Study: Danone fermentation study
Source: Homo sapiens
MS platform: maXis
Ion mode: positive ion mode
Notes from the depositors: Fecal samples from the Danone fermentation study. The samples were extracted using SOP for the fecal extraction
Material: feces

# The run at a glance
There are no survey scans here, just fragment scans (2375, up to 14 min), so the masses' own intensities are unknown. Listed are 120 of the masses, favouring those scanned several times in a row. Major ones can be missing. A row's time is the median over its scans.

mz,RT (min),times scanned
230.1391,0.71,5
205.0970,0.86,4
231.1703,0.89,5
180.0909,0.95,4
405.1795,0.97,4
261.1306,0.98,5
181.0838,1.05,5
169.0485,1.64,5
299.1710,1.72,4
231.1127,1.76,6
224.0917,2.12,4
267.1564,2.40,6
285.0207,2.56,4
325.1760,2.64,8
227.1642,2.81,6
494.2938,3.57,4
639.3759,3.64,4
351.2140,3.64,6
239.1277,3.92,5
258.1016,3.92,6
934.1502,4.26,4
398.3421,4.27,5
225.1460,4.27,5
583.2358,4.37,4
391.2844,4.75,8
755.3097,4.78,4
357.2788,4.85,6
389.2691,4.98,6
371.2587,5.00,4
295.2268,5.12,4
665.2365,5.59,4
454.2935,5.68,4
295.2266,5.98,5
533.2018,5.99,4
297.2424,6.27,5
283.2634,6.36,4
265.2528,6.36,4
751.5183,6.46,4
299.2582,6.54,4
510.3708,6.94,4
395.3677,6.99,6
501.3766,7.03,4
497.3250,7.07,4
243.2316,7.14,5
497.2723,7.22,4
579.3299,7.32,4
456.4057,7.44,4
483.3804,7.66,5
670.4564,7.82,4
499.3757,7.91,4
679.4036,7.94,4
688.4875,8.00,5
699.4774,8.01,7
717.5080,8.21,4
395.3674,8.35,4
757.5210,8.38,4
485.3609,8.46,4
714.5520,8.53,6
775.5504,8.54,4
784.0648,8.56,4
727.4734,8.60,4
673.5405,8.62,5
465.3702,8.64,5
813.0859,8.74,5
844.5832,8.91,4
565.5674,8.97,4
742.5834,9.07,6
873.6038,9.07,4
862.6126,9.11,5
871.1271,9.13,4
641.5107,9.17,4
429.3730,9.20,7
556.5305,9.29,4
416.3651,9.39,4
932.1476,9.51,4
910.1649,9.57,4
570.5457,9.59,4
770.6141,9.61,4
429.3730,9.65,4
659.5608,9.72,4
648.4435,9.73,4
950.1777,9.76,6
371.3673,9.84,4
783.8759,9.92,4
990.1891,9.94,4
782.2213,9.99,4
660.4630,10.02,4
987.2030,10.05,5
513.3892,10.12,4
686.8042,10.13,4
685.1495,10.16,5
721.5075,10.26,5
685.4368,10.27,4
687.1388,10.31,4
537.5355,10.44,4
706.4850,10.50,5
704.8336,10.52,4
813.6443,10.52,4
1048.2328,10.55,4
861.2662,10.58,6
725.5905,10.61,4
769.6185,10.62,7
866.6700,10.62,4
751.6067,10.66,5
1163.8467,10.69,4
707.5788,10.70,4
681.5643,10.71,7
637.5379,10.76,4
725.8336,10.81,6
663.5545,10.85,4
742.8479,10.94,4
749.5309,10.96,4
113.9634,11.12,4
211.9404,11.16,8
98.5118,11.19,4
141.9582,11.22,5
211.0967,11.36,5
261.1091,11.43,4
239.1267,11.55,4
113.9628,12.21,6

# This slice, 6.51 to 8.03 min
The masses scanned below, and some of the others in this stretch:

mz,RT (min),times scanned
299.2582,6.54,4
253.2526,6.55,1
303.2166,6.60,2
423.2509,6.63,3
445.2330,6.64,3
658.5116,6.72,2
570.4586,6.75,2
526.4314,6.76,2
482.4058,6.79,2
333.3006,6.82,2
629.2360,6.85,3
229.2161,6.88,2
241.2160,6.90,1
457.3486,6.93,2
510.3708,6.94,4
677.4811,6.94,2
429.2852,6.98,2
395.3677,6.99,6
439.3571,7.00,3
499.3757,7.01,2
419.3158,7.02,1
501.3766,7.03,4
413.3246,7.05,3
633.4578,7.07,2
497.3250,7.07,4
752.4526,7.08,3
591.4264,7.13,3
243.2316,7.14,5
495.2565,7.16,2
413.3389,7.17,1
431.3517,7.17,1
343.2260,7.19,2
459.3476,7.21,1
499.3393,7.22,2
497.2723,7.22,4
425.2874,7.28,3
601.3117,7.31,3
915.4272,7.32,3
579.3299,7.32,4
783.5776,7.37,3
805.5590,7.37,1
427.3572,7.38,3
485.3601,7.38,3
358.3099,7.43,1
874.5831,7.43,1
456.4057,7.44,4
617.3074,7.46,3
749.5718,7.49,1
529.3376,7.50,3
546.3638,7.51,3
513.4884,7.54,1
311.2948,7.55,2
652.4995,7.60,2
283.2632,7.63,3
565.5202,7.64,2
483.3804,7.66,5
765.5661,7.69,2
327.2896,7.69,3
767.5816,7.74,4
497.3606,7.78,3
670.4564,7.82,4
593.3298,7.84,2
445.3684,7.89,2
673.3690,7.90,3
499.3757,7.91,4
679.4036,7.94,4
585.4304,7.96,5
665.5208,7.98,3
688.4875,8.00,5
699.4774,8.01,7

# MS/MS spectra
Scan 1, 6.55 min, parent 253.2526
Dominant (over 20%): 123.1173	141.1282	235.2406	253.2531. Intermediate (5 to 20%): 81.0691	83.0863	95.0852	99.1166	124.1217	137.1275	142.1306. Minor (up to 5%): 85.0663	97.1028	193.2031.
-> The ion is C17H33O+. Possibly formed in the source.
Peak assignments:
81.0691: C6H9+
83.0863: C6H11+
95.0852: C7H11+
99.1166: C7H15+
123.1173: C9H15+
141.1282: C9H17O+
253.2531: precursor

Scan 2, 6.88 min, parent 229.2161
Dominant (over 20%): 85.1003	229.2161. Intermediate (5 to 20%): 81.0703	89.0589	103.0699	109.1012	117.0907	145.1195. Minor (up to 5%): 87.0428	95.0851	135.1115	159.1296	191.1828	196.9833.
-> The ion is C14H29O2+.
Possible structures for C14H28O2 [M+H]+ (probability):
Myristic acid, CCCCCCCCCCCCCC(=O)O 0.06
other 0.94
Peak assignments:
81.0703: C6H9+
85.1003: C6H13+
95.0851: C7H11+
109.1012: C8H13+
117.0907: C6H13O2+
229.2161: precursor

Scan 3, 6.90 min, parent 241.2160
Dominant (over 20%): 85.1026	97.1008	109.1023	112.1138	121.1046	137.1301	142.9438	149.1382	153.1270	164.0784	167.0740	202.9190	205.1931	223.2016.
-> Small ions: 153.1270 C10H17O+, 97.1008 C7H13+. No confident formula. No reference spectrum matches.

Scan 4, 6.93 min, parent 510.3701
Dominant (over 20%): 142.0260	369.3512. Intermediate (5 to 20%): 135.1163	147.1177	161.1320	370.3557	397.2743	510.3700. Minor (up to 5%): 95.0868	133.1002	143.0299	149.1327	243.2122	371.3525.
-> C29H52NO4P, [M+H]+: CC(C)CCCC(C)C1CCC2C3CC=C4CC(OP(=O)(O)OCCN)CCC4(C)C3CCC12C or an isomer (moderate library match).
Peak assignments:
133.1002: C10H13+
135.1163: C10H15+
142.0260: C2H9NO4P+
149.1327: C11H17+
161.1320: C12H17+
369.3512: C27H45+
510.3700: precursor

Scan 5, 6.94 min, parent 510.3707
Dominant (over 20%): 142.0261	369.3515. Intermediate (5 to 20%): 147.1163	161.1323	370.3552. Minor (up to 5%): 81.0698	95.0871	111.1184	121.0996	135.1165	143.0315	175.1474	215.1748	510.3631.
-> Level 3: C29H52NO4P | [M+H]+ | C1(OP(=O)(O)OCCN)CCC2(C)C(=CCC3C2CCC2(C)C(C(C)CCCC(C)C)CCC32)C1 or isomer.
Peak assignments:
81.0698: C6H9+
135.1165: C10H15+
142.0261: C2H9NO4P+
147.1163: C11H15+
161.1323: C12H17+
175.1474: C13H19+
369.3515: C27H45+

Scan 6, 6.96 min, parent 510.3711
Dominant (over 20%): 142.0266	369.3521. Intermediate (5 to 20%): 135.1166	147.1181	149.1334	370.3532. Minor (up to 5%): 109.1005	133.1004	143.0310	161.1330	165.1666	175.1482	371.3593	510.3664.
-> [M+H]+ of C29H52NO4P; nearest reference CC(C)CCCC(C)C1CCC2C3CC=C4CC(OP(=O)(O)OCCN)CCC4(C)C3CCC12C, or a close isomer.
Peak assignments:
109.1005: C8H13+
133.1004: C10H13+
135.1166: C10H15+
142.0266: C2H9NO4P+
161.1330: C12H17+
175.1482: C13H19+
369.3521: C27H45+
510.3664: precursor

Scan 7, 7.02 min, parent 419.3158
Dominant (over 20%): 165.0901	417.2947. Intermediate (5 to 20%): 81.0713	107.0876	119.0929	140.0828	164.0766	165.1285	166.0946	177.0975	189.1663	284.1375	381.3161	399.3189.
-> Likely formula C26H42O4 ([M+H]+, ion C26H43O4+). Likely class: Prenol lipids.
Possible structures for C26H42O4 [M+H]+ (probability):
11'-Carboxy-alpha-chromanol, Cc1c(C)c2c(c(C)c1O)CCC(C)(CCCC(C)CCCC(C)CCC(=O)O)O2 0.38
other 0.62
Peak assignments:
165.0901: C10H13O2+

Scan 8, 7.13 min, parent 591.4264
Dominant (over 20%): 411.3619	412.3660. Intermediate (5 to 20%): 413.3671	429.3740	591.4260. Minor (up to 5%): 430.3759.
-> Likely formula C35H58O7 ([M+H]+, ion C35H59O7+).
Possible structures for C35H58O7 [M+H]+ (probability):
CCC(CCC(C)C1CCC2C3C(=O)C=C4CC(OC5OC(CO)C(O)C(O)C5O)CCC4(C)C3CCC12C)C(C)C 0.47
other 0.53
Peak assignments:
411.3619: C29H47O+
591.4260: precursor

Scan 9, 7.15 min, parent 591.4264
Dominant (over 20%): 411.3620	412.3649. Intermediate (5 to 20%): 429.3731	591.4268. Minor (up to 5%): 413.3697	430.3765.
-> Likely formula C35H58O7 ([M+H]+, ion C35H59O7+).
Possible structures for C35H58O7 [M+H]+ (probability):
CCC(CCC(C)C1CCC2C3C(=O)C=C4CC(OC5OC(CO)C(O)C(O)C5O)CCC4(C)C3CCC12C)C(C)C 0.47
other 0.53
Peak assignments:
411.3620: C29H47O+
429.3731: C29H49O2+
591.4268: precursor

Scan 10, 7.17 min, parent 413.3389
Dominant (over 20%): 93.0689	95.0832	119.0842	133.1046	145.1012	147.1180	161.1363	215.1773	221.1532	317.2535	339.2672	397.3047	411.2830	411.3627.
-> Small ions: 145.1012 C11H13+. No confident formula. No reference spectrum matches.

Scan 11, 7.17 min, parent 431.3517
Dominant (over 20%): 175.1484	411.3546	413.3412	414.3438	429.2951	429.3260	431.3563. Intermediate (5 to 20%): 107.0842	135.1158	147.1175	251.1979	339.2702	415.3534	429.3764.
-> The ion is C28H47O3+.

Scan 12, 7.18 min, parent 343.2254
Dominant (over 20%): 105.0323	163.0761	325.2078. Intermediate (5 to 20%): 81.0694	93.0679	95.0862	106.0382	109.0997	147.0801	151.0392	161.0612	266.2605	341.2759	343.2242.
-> The ion is C22H31O3+. This scan alone may not settle the call.
Possible structures for C22H30O3 [M+H]+ (probability):
siccanin, Cc1cc(O)c2c(c1)OC1(C)CCC3C(C)(C)CCCC34COC2C14 0.20
C=CCC=CCC=CCCCCCCCc1cccc(O)c1C(=O)O 0.03
other 0.77
Peak assignments:
81.0694: C6H9+
95.0862: C7H11+
147.0801: C10H11O+
151.0392: C8H7O3+
163.0761: C10H11O2+
343.2242: precursor

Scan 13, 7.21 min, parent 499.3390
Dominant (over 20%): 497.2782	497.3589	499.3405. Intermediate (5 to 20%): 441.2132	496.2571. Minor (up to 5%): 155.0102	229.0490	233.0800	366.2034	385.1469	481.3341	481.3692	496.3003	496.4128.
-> Ion formula probably C29H48NaO5+. This ion alone may not settle the call.

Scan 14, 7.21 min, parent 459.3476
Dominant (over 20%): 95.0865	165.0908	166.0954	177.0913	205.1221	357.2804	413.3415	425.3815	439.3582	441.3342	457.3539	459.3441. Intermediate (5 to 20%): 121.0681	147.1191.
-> The ion is C29H47O4+.

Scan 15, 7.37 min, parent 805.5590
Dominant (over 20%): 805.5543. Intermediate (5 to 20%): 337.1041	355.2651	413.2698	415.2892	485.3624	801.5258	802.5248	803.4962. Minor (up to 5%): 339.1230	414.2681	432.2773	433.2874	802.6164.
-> Ion formula probably C48H78NaO8+. This ion alone may not settle the call.

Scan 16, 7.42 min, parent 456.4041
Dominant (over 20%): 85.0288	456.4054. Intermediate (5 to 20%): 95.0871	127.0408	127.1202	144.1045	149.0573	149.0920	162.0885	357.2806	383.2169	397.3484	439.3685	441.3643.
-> Ion formula probably C27H54NO4+.

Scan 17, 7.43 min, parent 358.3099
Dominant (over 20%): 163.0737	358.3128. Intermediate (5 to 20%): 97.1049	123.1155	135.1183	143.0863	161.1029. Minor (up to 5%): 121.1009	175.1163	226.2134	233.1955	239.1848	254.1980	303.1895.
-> Small ions: 121.1009 C9H13+. No confident formula. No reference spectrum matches.

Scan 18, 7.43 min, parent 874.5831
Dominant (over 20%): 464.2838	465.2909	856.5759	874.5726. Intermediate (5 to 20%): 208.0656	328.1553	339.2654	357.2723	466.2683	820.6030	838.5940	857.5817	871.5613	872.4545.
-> Likely formula C50H83NO9S ([M+H]+, ion C50H84NO9S+). Likely class: Steroids and steroid derivatives. This scan alone may not settle the call.
Possible structures for C50H83NO9S [M+H]+ (probability):
CC(CCC(=O)OC1CCC2(C)C(C1)CC(O)C1C2CCC2(C)C(C(C)CCC(=O)NCCS(=O)(=O)O)CCC12)C1CCC2C3C(O)CC4CC(O)CCC4(C)C3CCC12C 0.16
CC(CCC(=O)OC1CCC2(C)C(CCC3C2CC(O)C2(C)C(C(C)CCC(=O)NCCS(=O)(=O)O)CCC32)C1)C1CCC2C3C(O)CC4CC(O)CCC4(C)C3CCC12C 0.15
CC(CCC(=O)OC1CC2CC(O)CCC2(C)C2CCC3(C)C(C(C)CCC(=O)NCCS(=O)(=O)O)CCC3C12)C1CCC2C3C(O)CC4CC(O)CCC4(C)C3CCC12C 0.03
other 0.66
Peak assignments:
466.2683: C33H38S+•
856.5759: C50H82NO8S+ (H2O lost)

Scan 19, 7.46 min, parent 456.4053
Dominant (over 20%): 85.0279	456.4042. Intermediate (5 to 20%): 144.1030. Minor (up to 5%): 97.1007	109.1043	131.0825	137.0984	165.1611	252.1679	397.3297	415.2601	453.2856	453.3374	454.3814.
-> Fragments are those of a acylcarnitine. Mass fits CAR 20:0, C27H53NO4, as [M+H]+. The spectrum gives chain length, not branching or attachment site.
Peak assignments:
85.0279: C4H5O2+
97.1007: C7H13+
397.3297: C24H45O4+ (C3H9N lost)
456.4042: precursor

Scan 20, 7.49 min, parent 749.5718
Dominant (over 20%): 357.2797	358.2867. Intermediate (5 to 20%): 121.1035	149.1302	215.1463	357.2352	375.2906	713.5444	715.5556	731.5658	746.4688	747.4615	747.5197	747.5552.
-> The ion is C48H77O6+.
Peak assignments:
357.2797: C24H37O2+
358.2867: C24H38O2+•

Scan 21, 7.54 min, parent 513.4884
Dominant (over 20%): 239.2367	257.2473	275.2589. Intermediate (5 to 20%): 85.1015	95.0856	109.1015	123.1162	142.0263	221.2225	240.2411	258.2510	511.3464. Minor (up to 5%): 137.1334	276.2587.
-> The ion is C32H65O4+.
Peak assignments:
85.1015: C6H13+
95.0856: C7H11+
109.1015: C8H13+
123.1162: C9H15+
239.2367: C16H31O+
257.2473: C16H33O2+
275.2589: C16H35O3+

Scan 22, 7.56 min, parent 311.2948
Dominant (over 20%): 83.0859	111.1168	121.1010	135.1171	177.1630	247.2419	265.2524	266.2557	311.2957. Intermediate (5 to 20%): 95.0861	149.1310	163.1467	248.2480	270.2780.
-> Likely formula C20H38O2 ([M+H]+, ion C20H39O2+). Likely class: Fatty Acyls.
Peak assignments:
83.0859: C6H11+
95.0861: C7H11+
111.1168: C8H15+
121.1010: C9H13+
135.1171: C10H15+
247.2419: C18H31+
265.2524: C18H33O+ (C2H6O lost)
311.2957: precursor

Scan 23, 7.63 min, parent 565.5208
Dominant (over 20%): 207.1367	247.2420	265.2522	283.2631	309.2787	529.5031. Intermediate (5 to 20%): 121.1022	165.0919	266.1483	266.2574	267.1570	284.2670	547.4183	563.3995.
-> The ion is C36H69O4+.
Peak assignments:
247.2420: C18H31+
265.2522: C18H33O+
283.2631: C18H35O2+
309.2787: C20H37O2+

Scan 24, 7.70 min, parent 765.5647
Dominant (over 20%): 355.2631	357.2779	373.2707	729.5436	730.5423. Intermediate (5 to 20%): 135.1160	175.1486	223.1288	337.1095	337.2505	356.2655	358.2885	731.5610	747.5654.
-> The ion is C48H77O7+.
Possible structures for C48H76O7 [M+H]+ (probability):
CC(CCC(=O)OC1CCC2(C)C(C1)CC(O)C1C2CCC2(C)C(C(C)CCC(=O)O)CCC12)C1CCC2C3C(=O)CC4CC(O)CCC4(C)C3CCC12C 0.31
other 0.69
Peak assignments:
135.1160: C10H15+
175.1486: C13H19+
355.2631: C24H35O2+
357.2779: C24H37O2+
729.5436: C48H73O5+ (2 H2O lost)

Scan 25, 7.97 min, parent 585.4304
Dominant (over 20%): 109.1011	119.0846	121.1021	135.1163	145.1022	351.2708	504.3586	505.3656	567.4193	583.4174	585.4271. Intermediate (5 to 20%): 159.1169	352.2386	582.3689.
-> The ion is C40H57O3+.
Possible structures for C40H56O3 [M+H]+ (probability):
capsanthin, CC(C=CC=C(C)C=CC(=O)C1(C)CC(O)CC1(C)C)=CC=CC=C(C)C=CC=C(C)C=CC1=C(C)CC(O)CC1(C)C 0.33
Antheraxanthin, CC(C=CC=C(C)C=CC1=C(C)CC(O)CC1(C)C)=CC=CC=C(C)C=CC=C(C)C=CC12OC1(C)CC(O)CC2(C)C 0.20
Lutein 5,6-epoxide, CC(C=CC=C(C)C=CC1C(C)=CC(O)CC1(C)C)=CC=CC=C(C)C=CC=C(C)C=CC12OC1(C)CC(O)CC2(C)C 0.08
other 0.39
Peak assignments:
109.1011: C8H13+
119.0846: C9H11+
135.1163: C10H15+
159.1169: C12H15+
352.2386: C24H32O2+•
504.3586: C34H48O3+•
505.3656: C34H49O3+ (C6H8 lost)
567.4193: C40H55O2+ (H2O lost)
585.4271: precursor

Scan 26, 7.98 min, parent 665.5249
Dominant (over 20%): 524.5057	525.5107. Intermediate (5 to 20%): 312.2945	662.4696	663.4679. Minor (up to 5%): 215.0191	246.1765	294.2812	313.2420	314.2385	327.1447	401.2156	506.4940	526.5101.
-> Likely formula C35H73N2O7P ([M+H]+, ion C35H74N2O7P+). Likely class: Organic phosphoric acids and derivatives.
Peak assignments:
506.4940: C33H64NO2+

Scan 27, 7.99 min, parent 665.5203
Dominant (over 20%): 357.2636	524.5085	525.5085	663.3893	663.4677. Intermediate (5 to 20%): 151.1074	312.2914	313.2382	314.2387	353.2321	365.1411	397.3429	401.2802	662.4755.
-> The ion is C35H74N2O7P+. This scan alone may not settle the call.

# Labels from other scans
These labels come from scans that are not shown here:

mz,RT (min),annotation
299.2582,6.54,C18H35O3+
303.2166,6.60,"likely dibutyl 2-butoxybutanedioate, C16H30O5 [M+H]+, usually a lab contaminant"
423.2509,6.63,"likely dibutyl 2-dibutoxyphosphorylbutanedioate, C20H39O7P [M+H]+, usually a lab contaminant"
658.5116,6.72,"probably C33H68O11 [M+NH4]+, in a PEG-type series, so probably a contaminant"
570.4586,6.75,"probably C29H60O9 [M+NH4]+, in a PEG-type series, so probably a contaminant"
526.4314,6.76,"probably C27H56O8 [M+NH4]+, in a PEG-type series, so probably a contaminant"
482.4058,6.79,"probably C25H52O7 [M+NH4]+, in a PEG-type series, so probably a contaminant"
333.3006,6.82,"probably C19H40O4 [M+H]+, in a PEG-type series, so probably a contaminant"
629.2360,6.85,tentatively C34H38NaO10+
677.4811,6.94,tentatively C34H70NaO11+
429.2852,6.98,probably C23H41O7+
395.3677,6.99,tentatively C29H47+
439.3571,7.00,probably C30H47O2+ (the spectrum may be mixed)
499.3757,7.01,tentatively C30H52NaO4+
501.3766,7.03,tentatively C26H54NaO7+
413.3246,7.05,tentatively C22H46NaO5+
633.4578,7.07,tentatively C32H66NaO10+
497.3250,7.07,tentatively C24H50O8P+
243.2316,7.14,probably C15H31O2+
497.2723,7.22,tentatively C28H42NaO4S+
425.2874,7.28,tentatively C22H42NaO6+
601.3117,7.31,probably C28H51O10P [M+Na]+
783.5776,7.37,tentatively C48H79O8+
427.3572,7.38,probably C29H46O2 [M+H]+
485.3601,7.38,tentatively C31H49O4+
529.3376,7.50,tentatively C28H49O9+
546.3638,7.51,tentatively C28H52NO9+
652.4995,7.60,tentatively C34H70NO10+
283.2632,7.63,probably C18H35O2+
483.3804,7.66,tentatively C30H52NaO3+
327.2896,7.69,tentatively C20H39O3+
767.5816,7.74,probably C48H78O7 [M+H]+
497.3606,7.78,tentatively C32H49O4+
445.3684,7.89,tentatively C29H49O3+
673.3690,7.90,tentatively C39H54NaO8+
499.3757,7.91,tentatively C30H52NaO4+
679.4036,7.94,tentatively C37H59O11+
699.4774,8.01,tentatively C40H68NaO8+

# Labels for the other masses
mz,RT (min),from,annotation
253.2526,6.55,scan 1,probably C17H33O+
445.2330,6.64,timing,"probably [M+Na]+ of the molecule that gives 423.2509 (likely dibutyl 2-dibutoxyphosphorylbutanedioate), usually a lab contaminant"
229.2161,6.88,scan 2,C14H29O2+
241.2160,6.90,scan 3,unknown
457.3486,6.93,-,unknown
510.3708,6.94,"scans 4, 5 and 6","tentatively CC(C)CCCC(C)C1CCC2C3CC=C4CC(OP(=O)(O)OCCN)CCC4(C)C3CCC12C or an isomer, C29H52NO4P [M+H]+"
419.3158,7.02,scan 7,probably C26H42O4 [M+H]+
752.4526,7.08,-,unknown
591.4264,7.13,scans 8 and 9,probably C35H58O7 [M+H]+
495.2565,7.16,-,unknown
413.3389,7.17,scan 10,unknown
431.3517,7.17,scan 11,probably C28H47O3+
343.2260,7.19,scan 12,probably C22H31O3+
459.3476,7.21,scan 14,probably C29H47O4+
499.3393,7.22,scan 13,tentatively C29H48NaO5+
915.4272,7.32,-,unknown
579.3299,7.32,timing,probably [M+H]+ of the molecule that gives 601.3117 (C28H51O10P)
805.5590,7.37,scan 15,tentatively C48H78NaO8+
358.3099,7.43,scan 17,unknown
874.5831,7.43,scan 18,probably C50H83NO9S [M+H]+
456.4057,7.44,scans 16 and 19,"CAR 20:0, C27H53NO4 [M+H]+"
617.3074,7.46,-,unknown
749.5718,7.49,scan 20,C48H77O6+
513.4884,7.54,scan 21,C32H65O4+
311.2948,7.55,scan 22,probably C20H38O2 [M+H]+
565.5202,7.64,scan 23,C36H69O4+
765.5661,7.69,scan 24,C48H77O7+
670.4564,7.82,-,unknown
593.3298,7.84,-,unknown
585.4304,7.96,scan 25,C40H57O3+
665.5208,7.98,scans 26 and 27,probably C35H73N2O7P [M+H]+
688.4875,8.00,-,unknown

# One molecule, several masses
- At 6.63 min, 2 masses probably come from one molecule, likely dibutyl 2-dibutoxyphosphorylbutanedioate (C20H39O7P), usually a lab contaminant: 423.2509 [M+H]+ and 445.2330 [M+Na]+.
- At 7.31 min, 2 masses probably come from one molecule, C28H51O10P: 601.3117 [M+Na]+ and 579.3299 [M+H]+.